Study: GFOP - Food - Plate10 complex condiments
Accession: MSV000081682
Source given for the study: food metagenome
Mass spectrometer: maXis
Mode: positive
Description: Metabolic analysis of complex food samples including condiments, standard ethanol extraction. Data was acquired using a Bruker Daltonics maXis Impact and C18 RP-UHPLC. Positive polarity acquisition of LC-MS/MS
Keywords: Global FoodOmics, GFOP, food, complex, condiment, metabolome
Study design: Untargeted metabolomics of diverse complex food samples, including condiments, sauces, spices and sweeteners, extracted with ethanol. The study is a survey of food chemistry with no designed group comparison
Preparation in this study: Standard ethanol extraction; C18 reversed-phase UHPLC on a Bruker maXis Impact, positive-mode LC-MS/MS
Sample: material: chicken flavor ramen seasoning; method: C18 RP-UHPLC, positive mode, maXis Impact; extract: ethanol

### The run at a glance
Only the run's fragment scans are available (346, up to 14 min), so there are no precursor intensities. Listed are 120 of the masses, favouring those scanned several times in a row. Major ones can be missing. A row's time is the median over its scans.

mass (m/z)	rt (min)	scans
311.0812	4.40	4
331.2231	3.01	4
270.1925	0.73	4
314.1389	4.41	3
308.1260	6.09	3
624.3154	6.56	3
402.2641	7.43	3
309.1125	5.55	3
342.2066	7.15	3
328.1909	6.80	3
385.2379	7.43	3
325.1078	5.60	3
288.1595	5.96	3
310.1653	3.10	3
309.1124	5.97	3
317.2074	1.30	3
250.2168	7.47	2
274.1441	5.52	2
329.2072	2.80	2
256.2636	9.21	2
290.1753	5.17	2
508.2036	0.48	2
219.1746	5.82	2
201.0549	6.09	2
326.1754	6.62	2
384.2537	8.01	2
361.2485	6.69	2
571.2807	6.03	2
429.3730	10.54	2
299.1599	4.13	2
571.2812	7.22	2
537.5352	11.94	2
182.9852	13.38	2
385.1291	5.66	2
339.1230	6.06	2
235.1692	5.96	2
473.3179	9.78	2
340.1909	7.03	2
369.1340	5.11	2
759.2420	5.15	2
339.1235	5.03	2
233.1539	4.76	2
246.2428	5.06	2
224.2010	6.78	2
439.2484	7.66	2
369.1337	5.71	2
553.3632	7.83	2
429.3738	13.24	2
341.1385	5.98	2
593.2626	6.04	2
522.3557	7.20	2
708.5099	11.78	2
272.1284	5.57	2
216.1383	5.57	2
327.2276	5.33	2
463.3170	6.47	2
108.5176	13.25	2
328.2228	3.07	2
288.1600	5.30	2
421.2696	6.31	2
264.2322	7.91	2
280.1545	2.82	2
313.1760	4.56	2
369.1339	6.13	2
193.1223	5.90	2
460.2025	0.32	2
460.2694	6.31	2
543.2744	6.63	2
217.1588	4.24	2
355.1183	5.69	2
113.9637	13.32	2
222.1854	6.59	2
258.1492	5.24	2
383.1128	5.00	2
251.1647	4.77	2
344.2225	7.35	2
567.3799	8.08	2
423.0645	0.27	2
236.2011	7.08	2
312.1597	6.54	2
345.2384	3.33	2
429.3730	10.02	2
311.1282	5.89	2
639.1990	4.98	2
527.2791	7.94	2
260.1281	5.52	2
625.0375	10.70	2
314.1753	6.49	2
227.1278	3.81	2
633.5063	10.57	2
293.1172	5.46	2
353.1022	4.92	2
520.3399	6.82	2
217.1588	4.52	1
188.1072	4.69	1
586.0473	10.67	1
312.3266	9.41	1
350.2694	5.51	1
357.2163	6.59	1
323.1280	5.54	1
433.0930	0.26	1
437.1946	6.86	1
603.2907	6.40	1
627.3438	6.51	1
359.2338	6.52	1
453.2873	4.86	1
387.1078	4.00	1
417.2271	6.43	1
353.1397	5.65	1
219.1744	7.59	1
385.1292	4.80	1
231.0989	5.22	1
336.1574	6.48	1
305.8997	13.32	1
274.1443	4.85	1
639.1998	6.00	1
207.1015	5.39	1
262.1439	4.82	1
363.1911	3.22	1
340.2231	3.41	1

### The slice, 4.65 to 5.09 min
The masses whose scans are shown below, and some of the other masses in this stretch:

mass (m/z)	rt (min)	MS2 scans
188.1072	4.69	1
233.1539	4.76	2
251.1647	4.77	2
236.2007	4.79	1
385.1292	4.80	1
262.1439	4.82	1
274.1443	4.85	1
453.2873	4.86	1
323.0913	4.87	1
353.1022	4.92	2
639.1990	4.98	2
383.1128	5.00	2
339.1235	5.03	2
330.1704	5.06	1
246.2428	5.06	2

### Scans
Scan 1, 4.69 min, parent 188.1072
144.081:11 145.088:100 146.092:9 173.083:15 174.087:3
C12H14NO+; most likely C12H13NO as [M+H]+. No structure assigned.
Peaks:
- 144.081: C10H10N+ (loss of C2H4O)
- 145.088: C10H11N+•
- 173.083: C11H11NO+•

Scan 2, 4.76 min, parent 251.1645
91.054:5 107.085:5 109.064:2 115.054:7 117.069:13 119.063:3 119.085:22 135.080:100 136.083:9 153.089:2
Composition C15H23O3+; not identified further.
Peaks:
- 91.054: C7H7+
- 107.085: C8H11+
- 115.054: C9H7+
- 117.069: C9H9+
- 119.085: C9H11+
- 135.080: C9H11O+

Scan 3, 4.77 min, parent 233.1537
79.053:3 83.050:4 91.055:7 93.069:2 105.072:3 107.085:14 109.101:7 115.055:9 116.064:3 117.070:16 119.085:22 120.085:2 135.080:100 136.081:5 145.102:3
Composition C15H21O2+; not identified further.
Possible structures for C15H20O2 [M+H]+ (probability):
- CC(C)=CC(=O)CC(C)c1ccc(C)cc1O 0.09
- Turmeronol A, CC(C)=CC(=O)CC(C)c1ccc(C)c(O)c1 0.06
- something else 0.85
Peaks:
- 83.050: C5H7O+
- 107.085: C8H11+
- 109.101: C8H13+
- 115.055: C9H7+
- 117.070: C9H9+
- 119.085: C9H11+
- 135.080: C9H11O+ (loss of C6H10O)

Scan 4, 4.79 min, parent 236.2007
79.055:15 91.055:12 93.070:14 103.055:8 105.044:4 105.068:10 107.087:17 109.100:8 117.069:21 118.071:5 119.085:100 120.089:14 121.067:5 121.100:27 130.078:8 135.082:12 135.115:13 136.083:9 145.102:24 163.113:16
Best ion formula, uncertain: C15H26NO+.
Peaks:
- 79.055: C6H7+
- 91.055: C7H7+
- 93.070: C7H9+
- 103.055: C8H7+
- 109.100: C8H13+
- 117.069: C9H9+
- 119.085: C9H11+

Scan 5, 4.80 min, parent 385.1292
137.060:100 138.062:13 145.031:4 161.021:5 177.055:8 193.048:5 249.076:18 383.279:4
C21H21O7+; most likely C21H20O7 as [M+H]+. No structure assigned.
Peaks:
- 137.060: C8H9O2+
- 177.055: C10H9O3+
- 249.076: C13H13O5+

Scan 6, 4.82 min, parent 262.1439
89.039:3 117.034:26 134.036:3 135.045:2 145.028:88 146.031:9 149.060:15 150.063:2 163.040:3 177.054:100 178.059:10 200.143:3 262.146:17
Composition C15H20NO3+; not identified further. Likely class: Cinnamic acids and derivatives.
Peaks:
- 117.034: C8H5O+
- 145.028: C9H5O2+
- 149.060: C9H9O2+
- 177.054: C10H9O3+ (loss of C5H11N)
- 262.146: C15H20NO3+ (precursor)

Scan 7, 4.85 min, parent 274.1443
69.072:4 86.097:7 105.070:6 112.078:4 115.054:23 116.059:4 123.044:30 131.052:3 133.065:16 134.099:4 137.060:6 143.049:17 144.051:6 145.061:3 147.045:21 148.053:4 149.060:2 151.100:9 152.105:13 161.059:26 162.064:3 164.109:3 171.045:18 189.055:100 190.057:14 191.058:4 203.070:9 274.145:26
Composition C16H20NO3+; not identified further.
Peaks:
- 86.097: C5H12N+
- 105.070: C8H9+
- 115.054: C9H7+
- 123.044: C7H7O2+
- 133.065: C9H9O+
- 137.060: C8H9O2+
- 143.049: C10H7O+
- 147.045: C9H7O2+
- 171.045: C11H7O2+
- 189.055: C11H9O3+ (loss of C5H11N)
- 203.070: C12H11O3+ (loss of C4H9N)
- 274.145: C16H20NO3+ (precursor)

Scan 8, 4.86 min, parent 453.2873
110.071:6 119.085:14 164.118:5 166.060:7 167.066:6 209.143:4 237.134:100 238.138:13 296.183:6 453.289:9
Low-mass fragments fit 164.118 C9H14N3+, 119.085 C9H11+, 110.071 C5H8N3+. No formula scored well. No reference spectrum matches.

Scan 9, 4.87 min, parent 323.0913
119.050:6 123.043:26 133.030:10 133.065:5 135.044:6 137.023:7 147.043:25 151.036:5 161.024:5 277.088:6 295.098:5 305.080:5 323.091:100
C19H15O5+; most likely C19H14O5 as [M+H]+. No structure assigned.
Peaks:
- 123.043: C7H7O2+
- 133.065: C9H9O+
- 135.044: C8H7O2+
- 137.023: C7H5O3+
- 147.043: C9H7O2+
- 161.024: C9H5O3+
- 305.080: C19H13O4+ (loss of H2O)
- 323.091: C19H15O5+ (precursor)

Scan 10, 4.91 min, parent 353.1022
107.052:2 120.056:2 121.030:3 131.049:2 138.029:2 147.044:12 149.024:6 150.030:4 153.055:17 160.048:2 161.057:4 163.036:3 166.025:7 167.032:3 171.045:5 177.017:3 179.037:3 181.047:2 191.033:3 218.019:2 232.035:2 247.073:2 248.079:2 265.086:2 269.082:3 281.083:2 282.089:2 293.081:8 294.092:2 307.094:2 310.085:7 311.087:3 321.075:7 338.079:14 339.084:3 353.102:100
C20H17O6+; most likely C20H16O6 as [M+H]+. No structure assigned.
Possible structures for C20H16O6 [M+H]+ (probability):
- COc1cc(C=C2OC(C=Cc3ccc(O)cc3)=CC2=O)cc(O)c1O 0.36
- something else 0.64
Peaks:
- 131.049: C9H7O+
- 147.044: C9H7O2+
- 149.024: C8H5O3+
- 150.030: C8H6O3+•
- 153.055: C8H9O3+
- 166.025: C8H6O4+•
- 171.045: C11H7O2+
- 191.033: C10H7O4+
- 265.086: C17H13O3+ (loss of C3H4O3)
- 282.089: C17H14O4+•
- 293.081: C18H13O4+ (loss of C2H4O2)
- 321.075: C19H13O5+ (loss of CH4O)
- 338.079: C19H14O6+•
- 353.102: C20H17O6+ (precursor)

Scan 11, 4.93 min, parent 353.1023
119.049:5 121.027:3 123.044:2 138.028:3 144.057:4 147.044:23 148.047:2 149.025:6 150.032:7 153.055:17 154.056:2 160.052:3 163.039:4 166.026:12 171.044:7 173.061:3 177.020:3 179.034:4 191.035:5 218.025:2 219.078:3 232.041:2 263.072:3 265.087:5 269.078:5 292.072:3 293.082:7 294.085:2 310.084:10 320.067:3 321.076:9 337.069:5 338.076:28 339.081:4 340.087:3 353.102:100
C20H17O6+; most likely C20H16O6 as [M+H]+. No structure assigned.
Possible structures for C20H16O6 [M+H]+ (probability):
- COc1cc(C=C2OC(C=Cc3ccc(O)cc3)=CC2=O)cc(O)c1O 0.36
- something else 0.64
Peaks:
- 119.049: C8H7O+
- 123.044: C7H7O2+
- 144.057: C10H8O+•
- 147.044: C9H7O2+
- 150.032: C8H6O3+•
- 153.055: C8H9O3+
- 160.052: C10H8O2+•
- 163.039: C9H7O3+
- 166.026: C8H6O4+•
- 171.044: C11H7O2+
- 179.034: C9H7O4+
- 310.084: C18H14O5+•
- 320.067: C19H12O5+•
- 321.076: C19H13O5+ (loss of CH4O)
- 353.102: C20H17O6+ (precursor)

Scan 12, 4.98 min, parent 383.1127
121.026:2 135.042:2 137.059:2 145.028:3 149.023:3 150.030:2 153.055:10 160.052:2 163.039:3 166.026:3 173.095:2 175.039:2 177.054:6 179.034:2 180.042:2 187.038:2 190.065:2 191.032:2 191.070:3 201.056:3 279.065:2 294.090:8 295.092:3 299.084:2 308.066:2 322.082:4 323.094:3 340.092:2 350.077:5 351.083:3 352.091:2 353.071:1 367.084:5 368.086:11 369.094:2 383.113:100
C21H19O7+; most likely C21H18O7 as [M+H]+. No structure assigned.

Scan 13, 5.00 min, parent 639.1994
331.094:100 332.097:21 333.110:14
Formula candidates: C21H40N2O18P+ 0.20. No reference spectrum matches.

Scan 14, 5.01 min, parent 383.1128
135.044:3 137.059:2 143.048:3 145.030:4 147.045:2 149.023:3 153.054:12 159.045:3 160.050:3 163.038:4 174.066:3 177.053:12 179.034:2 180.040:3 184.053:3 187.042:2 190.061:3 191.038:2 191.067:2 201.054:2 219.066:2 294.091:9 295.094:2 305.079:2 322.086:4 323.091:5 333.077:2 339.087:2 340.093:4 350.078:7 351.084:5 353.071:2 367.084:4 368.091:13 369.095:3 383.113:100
Neutral losses: C2H4O2 to 323.091. Low-mass fragments fit 174.066 C9H8N3O+. No formula scored well. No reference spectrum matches.

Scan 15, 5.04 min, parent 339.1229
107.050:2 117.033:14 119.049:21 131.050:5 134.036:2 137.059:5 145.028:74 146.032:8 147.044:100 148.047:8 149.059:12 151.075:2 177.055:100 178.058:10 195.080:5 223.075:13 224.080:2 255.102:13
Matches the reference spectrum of Demethoxycurcumin. Formula C20H18O5, ion [M+H]+, structure COc1cc(C=CC(=O)CC(=O)C=Cc2ccc(O)cc2)ccc1O.
Peaks:
- 117.033: C8H5O+
- 119.049: C8H7O+ (*C=Cc1ccc(O)cc1)
- 131.050: C9H7O+
- 137.059: C8H9O2+
- 145.028: C9H5O2+
- 147.044: C9H7O2+ coumaroyl acylium
- 149.059: C9H9O2+
- 151.075: C9H11O2+
- 177.055: C10H9O3+ feruloyl acylium
- 195.080: C14H11O+
- 223.075: C15H11O2+
- 255.102: C16H15O3+ (loss of C4H4O2)

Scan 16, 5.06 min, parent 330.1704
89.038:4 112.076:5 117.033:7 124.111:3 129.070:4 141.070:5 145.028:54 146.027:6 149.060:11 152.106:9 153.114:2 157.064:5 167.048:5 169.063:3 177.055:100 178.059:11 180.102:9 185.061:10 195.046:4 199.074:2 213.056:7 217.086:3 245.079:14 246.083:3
Composition C19H24NO4+; not identified further.
Peaks:
- 112.076: C6H10NO+
- 117.033: C8H5O+
- 141.070: C11H9+
- 145.028: C9H5O2+
- 149.060: C9H9O2+
- 152.106: C9H14NO+
- 157.064: C11H9O+
- 167.048: C12H7O+
- 177.055: C10H9O3+
- 180.102: C10H14NO2+
- 185.061: C12H9O2+

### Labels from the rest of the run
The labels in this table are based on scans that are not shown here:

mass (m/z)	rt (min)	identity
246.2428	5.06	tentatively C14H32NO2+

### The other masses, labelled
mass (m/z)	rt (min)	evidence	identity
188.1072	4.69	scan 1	probably C12H13NO [M+H]+
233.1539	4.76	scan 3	C15H21O2+
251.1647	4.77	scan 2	C15H23O3+
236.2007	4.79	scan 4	tentatively C15H26NO+
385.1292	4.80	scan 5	probably C21H20O7 [M+H]+
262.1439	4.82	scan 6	C15H20NO3+
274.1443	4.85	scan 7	C16H20NO3+
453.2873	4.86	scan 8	unknown
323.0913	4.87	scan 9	probably C19H14O5 [M+H]+
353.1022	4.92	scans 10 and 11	probably C20H16O6 [M+H]+
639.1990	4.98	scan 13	unknown
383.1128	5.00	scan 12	probably C21H18O7 [M+H]+
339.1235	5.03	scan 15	putatively Demethoxycurcumin, C20H18O5 [M+H]+
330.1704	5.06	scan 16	C19H24NO4+